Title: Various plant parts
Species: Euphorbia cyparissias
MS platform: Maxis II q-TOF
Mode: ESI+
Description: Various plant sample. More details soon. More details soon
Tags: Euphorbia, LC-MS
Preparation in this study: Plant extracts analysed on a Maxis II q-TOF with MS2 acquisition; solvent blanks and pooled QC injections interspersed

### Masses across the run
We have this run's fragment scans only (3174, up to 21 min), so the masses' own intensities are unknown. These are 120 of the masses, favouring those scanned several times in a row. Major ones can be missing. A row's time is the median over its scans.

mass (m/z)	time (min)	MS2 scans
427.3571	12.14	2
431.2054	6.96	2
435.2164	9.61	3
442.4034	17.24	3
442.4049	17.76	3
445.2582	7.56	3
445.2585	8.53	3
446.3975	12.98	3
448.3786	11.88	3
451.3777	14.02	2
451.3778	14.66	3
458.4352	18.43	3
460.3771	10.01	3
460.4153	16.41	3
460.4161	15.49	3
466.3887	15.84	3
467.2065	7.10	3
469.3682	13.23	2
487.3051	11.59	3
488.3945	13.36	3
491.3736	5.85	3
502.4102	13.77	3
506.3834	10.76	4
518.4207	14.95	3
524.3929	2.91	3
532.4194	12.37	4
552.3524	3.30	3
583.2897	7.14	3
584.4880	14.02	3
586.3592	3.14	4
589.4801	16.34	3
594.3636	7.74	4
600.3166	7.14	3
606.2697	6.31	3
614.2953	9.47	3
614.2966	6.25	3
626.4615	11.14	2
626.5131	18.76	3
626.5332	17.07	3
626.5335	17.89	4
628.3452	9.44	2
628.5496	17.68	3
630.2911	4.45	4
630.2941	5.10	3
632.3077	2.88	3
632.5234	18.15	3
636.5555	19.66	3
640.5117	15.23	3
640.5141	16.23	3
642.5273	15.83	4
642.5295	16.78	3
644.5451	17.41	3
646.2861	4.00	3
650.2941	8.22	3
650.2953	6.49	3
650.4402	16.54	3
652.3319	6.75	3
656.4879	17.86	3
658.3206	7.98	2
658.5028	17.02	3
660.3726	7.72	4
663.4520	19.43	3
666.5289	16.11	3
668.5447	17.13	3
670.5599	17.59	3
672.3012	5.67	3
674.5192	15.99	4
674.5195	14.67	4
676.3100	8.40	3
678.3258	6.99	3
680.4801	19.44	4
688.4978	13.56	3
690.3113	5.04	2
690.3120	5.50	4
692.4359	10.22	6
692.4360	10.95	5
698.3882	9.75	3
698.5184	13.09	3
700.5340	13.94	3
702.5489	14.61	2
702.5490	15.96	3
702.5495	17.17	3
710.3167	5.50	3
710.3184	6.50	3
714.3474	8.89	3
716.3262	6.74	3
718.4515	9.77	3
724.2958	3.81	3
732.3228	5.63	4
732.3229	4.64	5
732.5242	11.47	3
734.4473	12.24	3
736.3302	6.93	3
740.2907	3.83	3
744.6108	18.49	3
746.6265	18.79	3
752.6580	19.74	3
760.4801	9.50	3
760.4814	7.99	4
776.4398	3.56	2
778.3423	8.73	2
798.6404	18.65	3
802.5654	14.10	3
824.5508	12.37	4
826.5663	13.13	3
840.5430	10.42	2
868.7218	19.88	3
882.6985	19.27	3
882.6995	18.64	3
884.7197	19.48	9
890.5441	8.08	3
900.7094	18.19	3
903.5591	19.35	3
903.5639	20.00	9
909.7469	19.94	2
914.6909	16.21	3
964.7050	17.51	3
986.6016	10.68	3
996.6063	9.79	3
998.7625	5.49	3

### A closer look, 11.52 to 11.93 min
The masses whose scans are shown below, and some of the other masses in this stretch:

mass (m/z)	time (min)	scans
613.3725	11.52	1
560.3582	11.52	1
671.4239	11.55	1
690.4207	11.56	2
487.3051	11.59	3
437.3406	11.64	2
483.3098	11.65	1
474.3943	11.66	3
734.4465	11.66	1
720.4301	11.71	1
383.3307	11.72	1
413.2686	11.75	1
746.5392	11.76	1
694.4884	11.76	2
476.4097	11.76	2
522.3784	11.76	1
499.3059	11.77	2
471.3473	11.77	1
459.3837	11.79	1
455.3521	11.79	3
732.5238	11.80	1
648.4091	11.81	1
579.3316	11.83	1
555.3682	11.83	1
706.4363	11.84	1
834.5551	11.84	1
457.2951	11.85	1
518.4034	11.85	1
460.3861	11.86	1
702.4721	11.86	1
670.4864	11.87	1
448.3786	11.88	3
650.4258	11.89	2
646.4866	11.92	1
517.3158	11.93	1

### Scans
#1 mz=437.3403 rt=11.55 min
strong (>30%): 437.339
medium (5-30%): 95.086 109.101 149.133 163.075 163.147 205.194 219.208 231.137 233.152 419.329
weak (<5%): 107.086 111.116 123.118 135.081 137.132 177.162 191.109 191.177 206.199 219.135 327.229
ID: Ion formula C30H45O2+; adduct and structure open.
Peak formulas, by exact mass: 95.086 C7H11+; 107.086 C8H11+; 109.101 C8H13+; 111.116 C8H15+; 123.118 C9H15+; 135.081 C9H11O+; 137.132 C10H17+; 149.133 C11H17+; 163.075 C10H11O2+; 163.147 C12H19+; 177.162 C13H21+; 191.177 C14H23+; 205.194 C15H25+; 231.137 C15H19O2+; 233.152 C15H21O2+; 327.229 C22H31O2+; 419.329 C30H43O+; 437.339 C30H45O2+ (precursor)

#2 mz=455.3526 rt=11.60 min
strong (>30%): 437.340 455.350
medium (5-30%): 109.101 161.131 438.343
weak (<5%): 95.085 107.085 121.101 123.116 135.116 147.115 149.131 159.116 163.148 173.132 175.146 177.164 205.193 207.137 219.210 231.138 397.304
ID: C30H47O3+; most likely C30H46O3 as [M+H]+. No structure assigned.
Peak formulas, by exact mass: 95.085 C7H11+; 107.085 C8H11+; 109.101 C8H13+; 123.116 C9H15+; 135.116 C10H15+; 149.131 C11H17+; 159.116 C12H15+; 161.131 C12H17+; 163.148 C12H19+; 173.132 C13H17+; 175.146 C13H19+; 177.164 C13H21+; 205.193 C15H25+; 207.137 C13H19O2+; 219.210 C16H27+; 231.138 C15H19O2+; 437.340 C30H45O2+; 455.350 C30H47O3+ (precursor)

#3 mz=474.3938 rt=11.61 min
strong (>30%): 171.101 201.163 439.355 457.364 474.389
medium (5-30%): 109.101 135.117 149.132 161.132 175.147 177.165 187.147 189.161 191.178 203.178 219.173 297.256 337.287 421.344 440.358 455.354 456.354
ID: Ion formula C30H52NO3+; adduct and structure open.
Peak formulas, by exact mass: 109.101 C8H13+; 135.117 C10H15+; 149.132 C11H17+; 161.132 C12H17+; 171.101 C9H15O3+; 175.147 C13H19+; 177.165 C13H21+; 187.147 C14H19+; 189.161 C14H21+; 191.178 C14H23+; 201.163 C15H21+; 203.178 C15H23+; 219.173 C15H23O+; 297.256 C22H33+; 421.344 C30H45O+; 439.355 C30H47O2+; 457.364 C30H49O3+; 474.389 C30H52NO3+ (precursor)

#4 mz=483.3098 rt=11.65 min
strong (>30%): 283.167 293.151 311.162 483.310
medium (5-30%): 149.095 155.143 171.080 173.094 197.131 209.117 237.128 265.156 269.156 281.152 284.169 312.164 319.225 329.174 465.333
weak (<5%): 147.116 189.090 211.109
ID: Best ion formula, uncertain: C30H43O5+.
Peak formulas, by exact mass: 147.116 C11H15+; 149.095 C10H13O+; 155.143 C10H19O+; 171.080 C12H11O+; 173.094 C12H13O+; 189.090 C12H13O2+; 197.131 C15H17+; 209.117 C12H17O3+; 237.128 C17H17O+; 265.156 C19H21O+; 269.156 C18H21O2+; 281.152 C19H21O2+; 283.167 C19H23O2+; 293.151 C20H21O2+; 311.162 C20H23O3+; 319.225 C20H31O3+; 329.174 C20H25O4+; 483.310 C30H43O5+ (precursor)

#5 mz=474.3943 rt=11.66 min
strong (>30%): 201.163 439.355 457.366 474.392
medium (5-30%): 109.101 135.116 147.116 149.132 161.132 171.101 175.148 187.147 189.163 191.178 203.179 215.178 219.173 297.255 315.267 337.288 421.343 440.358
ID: C30H52NO3+; most likely C30H48O3 as [M+NH4]+. No structure assigned.
Peak formulas, by exact mass: 109.101 C8H13+; 135.116 C10H15+; 147.116 C11H15+; 149.132 C11H17+; 161.132 C12H17+; 171.101 C9H15O3+; 175.148 C13H19+; 187.147 C14H19+; 189.163 C14H21+; 191.178 C14H23+; 201.163 C15H21+; 203.179 C15H23+; 215.178 C16H23+; 219.173 C15H23O+; 297.255 C22H33+; 315.267 C22H35O+; 421.343 C30H45O+; 439.355 C30H47O2+; 457.366 C30H49O3+; 474.392 C30H52NO3+ (precursor)

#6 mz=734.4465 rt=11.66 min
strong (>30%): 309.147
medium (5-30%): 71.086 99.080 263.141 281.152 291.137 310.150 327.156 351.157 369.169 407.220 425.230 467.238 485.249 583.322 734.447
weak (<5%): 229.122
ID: Best ion formula, uncertain: C40H64NO11+.
Peak formulas, by exact mass: 71.086 C5H11+; 99.080 C6H11O+; 229.122 C15H17O2+; 263.141 C19H19O+; 281.152 C19H21O2+; 291.137 C20H19O2+; 309.147 C20H21O3+; 327.156 C20H23O4+; 351.157 C22H23O4+; 369.169 C22H25O5+; 425.230 C26H33O5+; 485.249 C28H37O7+; 734.447 C40H64NO11+ (precursor)

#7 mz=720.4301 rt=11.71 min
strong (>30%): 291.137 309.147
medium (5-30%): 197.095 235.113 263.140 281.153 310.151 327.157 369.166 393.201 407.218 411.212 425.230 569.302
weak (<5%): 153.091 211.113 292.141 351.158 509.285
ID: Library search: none. Candidate ion formulas, none certain: C39H62NO11+ 0.38.

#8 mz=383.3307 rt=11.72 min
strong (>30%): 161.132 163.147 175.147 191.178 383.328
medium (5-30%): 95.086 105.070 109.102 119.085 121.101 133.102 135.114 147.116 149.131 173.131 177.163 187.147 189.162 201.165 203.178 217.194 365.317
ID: Ion formula C27H43O+; adduct and structure open.
Peak formulas, by exact mass: 95.086 C7H11+; 105.070 C8H9+; 109.102 C8H13+; 119.085 C9H11+; 147.116 C11H15+; 149.131 C11H17+; 161.132 C12H17+; 163.147 C12H19+; 173.131 C13H17+; 175.147 C13H19+; 177.163 C13H21+; 187.147 C14H19+; 189.162 C14H21+; 191.178 C14H23+; 201.165 C15H21+; 203.178 C15H23+; 217.194 C16H25+; 365.317 C27H41+; 383.328 C27H43O+ (precursor)

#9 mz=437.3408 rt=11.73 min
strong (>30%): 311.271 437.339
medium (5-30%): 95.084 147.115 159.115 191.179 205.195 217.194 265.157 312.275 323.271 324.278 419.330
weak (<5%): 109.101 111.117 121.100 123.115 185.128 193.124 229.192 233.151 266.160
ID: Ion formula C30H45O2+; adduct and structure open.
Peak formulas, by exact mass: 95.084 C7H11+; 109.101 C8H13+; 111.117 C8H15+; 123.115 C9H15+; 147.115 C11H15+; 159.115 C12H15+; 191.179 C14H23+; 193.124 C12H17O2+; 205.195 C15H25+; 217.194 C16H25+; 229.192 C17H25+; 233.151 C15H21O2+; 265.157 C19H21O+; 311.271 C23H35+; 323.271 C24H35+; 419.330 C30H43O+; 437.339 C30H45O2+ (precursor)

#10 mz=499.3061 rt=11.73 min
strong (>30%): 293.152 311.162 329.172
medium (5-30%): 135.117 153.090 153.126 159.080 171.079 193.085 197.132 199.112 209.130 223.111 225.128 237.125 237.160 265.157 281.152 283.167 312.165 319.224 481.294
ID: Best ion formula, uncertain: C30H43O6+.
Peak formulas, by exact mass: 135.117 C10H15+; 153.090 C9H13O2+; 153.126 C10H17O+; 159.080 C11H11O+; 171.079 C12H11O+; 193.085 C11H13O3+; 197.132 C15H17+; 199.112 C14H15O+; 209.130 C16H17+; 223.111 C16H15O+; 225.128 C16H17O+; 237.125 C17H17O+; 237.160 C18H21+; 265.157 C19H21O+; 281.152 C19H21O2+; 283.167 C19H23O2+; 293.152 C20H21O2+; 311.162 C20H23O3+; 319.224 C20H31O3+; 329.172 C20H25O4+; 481.294 C30H41O5+

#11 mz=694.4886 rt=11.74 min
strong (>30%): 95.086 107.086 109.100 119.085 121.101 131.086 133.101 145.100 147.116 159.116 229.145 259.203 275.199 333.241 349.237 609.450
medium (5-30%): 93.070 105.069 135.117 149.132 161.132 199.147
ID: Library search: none. Candidate ion formulas, none certain: C39H68NO9+ 0.15. Low-mass fragments fit 135.117 C10H15+, 107.086 C8H11+.

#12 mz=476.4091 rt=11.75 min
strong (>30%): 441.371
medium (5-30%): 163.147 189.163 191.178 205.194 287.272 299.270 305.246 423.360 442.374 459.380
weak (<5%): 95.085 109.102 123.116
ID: Ion formula C30H54NO3+; adduct and structure open.
Peak formulas, by exact mass: 95.085 C7H11+; 109.102 C8H13+; 123.116 C9H15+; 163.147 C12H19+; 189.163 C14H21+; 191.178 C14H23+; 205.194 C15H25+; 287.272 C21H35+; 299.270 C22H35+; 305.246 C20H33O2+; 423.360 C30H47O+; 441.371 C30H49O2+; 459.380 C30H51O3+

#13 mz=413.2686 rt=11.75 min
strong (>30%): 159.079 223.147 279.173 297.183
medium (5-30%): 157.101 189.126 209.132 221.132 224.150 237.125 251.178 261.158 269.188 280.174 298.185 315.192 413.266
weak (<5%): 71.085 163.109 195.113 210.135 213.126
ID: Best ion formula, uncertain: C26H37O4+.
Peak formulas, by exact mass: 71.085 C5H11+; 157.101 C12H13+; 159.079 C11H11O+; 189.126 C13H17O+; 209.132 C16H17+; 213.126 C15H17O+; 221.132 C17H17+; 223.147 C17H19+; 237.125 C17H17O+; 251.178 C19H23+; 269.188 C19H25O+; 279.173 C20H23O+; 297.183 C20H25O2+; 315.192 C20H27O3+; 413.266 C26H37O4+ (precursor)

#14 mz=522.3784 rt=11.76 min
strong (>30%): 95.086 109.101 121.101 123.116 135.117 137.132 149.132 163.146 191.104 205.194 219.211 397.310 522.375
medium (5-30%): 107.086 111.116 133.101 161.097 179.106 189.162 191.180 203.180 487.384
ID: C30H52NO6+; most likely C30H48O6 as [M+NH4]+. No structure assigned.
Peak formulas, by exact mass: 95.086 C7H11+; 107.086 C8H11+; 109.101 C8H13+; 111.116 C8H15+; 123.116 C9H15+; 135.117 C10H15+; 137.132 C10H17+; 149.132 C11H17+; 161.097 C11H13O+; 163.146 C12H19+; 179.106 C11H15O2+; 189.162 C14H21+; 191.104 C12H15O2+; 191.180 C14H23+; 203.180 C15H23+; 205.194 C15H25+; 219.211 C16H27+; 397.310 C27H41O2+; 522.375 C30H52NO6+ (precursor)

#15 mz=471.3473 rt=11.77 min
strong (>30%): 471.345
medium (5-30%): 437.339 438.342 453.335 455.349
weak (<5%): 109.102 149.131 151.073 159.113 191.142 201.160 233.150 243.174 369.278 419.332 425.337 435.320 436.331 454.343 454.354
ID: C30H47O4+; most likely C30H46O4 as [M+H]+. No structure assigned.

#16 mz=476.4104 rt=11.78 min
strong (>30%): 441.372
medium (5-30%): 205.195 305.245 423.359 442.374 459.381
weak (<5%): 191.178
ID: Ion formula C30H54NO3+; adduct and structure open. This scan alone may not settle the call.
Peak formulas, by exact mass: 191.178 C14H23+; 205.195 C15H25+; 305.245 C20H33O2+; 423.359 C30H47O+; 441.372 C30H49O2+; 459.381 C30H51O3+

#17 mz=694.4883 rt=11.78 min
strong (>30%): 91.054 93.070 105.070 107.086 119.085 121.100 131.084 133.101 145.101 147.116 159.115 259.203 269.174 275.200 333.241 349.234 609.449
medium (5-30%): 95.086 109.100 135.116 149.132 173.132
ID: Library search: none. Candidate ion formulas, none certain: C39H68NO9+ 0.15. Low-mass fragments fit 95.086 C7H11+.

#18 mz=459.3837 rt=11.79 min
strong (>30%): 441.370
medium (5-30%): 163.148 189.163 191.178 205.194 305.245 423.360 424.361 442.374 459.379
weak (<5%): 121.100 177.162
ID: Ion formula C30H51O3+; adduct and structure open.
Peak formulas, by exact mass: 163.148 C12H19+; 177.162 C13H21+; 189.163 C14H21+; 191.178 C14H23+; 205.194 C15H25+; 305.245 C20H33O2+; 423.360 C30H47O+; 441.370 C30H49O2+; 459.379 C30H51O3+ (precursor)

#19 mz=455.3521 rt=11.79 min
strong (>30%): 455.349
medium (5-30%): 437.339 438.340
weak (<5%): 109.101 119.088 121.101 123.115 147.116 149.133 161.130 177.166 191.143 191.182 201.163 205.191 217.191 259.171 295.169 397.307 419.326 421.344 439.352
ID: C30H47O3+; most likely C30H46O3 as [M+H]+. No structure assigned.
Peak formulas, by exact mass: 109.101 C8H13+; 123.115 C9H15+; 147.116 C11H15+; 149.133 C11H17+; 191.143 C13H19O+; 201.163 C15H21+; 259.171 C17H23O2+; 397.307 C27H41O2+; 419.326 C30H43O+; 437.339 C30H45O2+; 455.349 C30H47O3+ (precursor)

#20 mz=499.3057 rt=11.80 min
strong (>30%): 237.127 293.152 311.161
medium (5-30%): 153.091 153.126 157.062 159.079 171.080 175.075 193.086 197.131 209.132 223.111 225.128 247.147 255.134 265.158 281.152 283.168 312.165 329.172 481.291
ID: Best ion formula, uncertain: C30H43O6+.
Peak formulas, by exact mass: 153.091 C9H13O2+; 153.126 C10H17O+; 159.079 C11H11O+; 171.080 C12H11O+; 175.075 C11H11O2+; 193.086 C11H13O3+; 197.131 C15H17+; 209.132 C16H17+; 223.111 C16H15O+; 225.128 C16H17O+; 237.127 C17H17O+; 247.147 C19H19+; 265.158 C19H21O+; 281.152 C19H21O2+; 283.168 C19H23O2+; 293.152 C20H21O2+; 311.161 C20H23O3+; 329.172 C20H25O4+; 481.291 C30H41O5+

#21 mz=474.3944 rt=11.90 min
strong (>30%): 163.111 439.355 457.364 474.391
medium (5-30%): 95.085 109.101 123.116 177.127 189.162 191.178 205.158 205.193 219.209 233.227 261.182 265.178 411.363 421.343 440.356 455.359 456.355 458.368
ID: C30H52NO3+; most likely C30H48O3 as [M+NH4]+. No structure assigned.
Peak formulas, by exact mass: 95.085 C7H11+; 109.101 C8H13+; 123.116 C9H15+; 163.111 C11H15O+; 177.127 C12H17O+; 189.162 C14H21+; 191.178 C14H23+; 205.158 C14H21O+; 205.193 C15H25+; 219.209 C16H27+; 233.227 C17H29+; 261.182 C17H25O2+; 265.178 C16H25O3+; 411.363 C29H47O+; 421.343 C30H45O+; 439.355 C30H47O2+; 457.364 C30H49O3+; 474.391 C30H52NO3+ (precursor)

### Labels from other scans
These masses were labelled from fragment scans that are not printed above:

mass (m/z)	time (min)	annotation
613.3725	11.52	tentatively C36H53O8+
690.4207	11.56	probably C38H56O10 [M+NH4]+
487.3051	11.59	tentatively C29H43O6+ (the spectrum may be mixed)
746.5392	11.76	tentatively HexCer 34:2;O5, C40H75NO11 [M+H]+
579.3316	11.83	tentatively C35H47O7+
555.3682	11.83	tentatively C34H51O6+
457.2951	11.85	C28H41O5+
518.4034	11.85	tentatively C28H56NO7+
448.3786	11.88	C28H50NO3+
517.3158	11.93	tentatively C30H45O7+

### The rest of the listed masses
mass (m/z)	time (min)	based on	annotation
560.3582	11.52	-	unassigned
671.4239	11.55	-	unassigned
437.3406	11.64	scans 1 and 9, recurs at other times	C30H45O2+ (perhaps background, or a peak's tail)
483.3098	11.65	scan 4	tentatively C30H43O5+
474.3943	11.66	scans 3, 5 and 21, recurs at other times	probably C30H48O3 [M+NH4]+ (perhaps background, or a peak's tail)
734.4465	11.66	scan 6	tentatively C40H64NO11+
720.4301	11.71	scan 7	unassigned
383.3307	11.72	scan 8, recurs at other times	C27H43O+ (perhaps background, or a peak's tail)
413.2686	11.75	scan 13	tentatively C26H37O4+
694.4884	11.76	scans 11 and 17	unassigned
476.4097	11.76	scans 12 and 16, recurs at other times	C30H54NO3+ (perhaps background, or a peak's tail)
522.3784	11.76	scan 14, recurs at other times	probably C30H48O6 [M+NH4]+ (perhaps background, or a peak's tail)
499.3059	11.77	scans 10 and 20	tentatively C30H43O6+
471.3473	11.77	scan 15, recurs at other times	probably C30H46O4 [M+H]+ (perhaps background, or a peak's tail)
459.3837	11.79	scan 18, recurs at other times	C30H51O3+ (perhaps background, or a peak's tail)
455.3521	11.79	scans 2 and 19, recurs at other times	probably C30H46O3 [M+H]+ (perhaps background, or a peak's tail)
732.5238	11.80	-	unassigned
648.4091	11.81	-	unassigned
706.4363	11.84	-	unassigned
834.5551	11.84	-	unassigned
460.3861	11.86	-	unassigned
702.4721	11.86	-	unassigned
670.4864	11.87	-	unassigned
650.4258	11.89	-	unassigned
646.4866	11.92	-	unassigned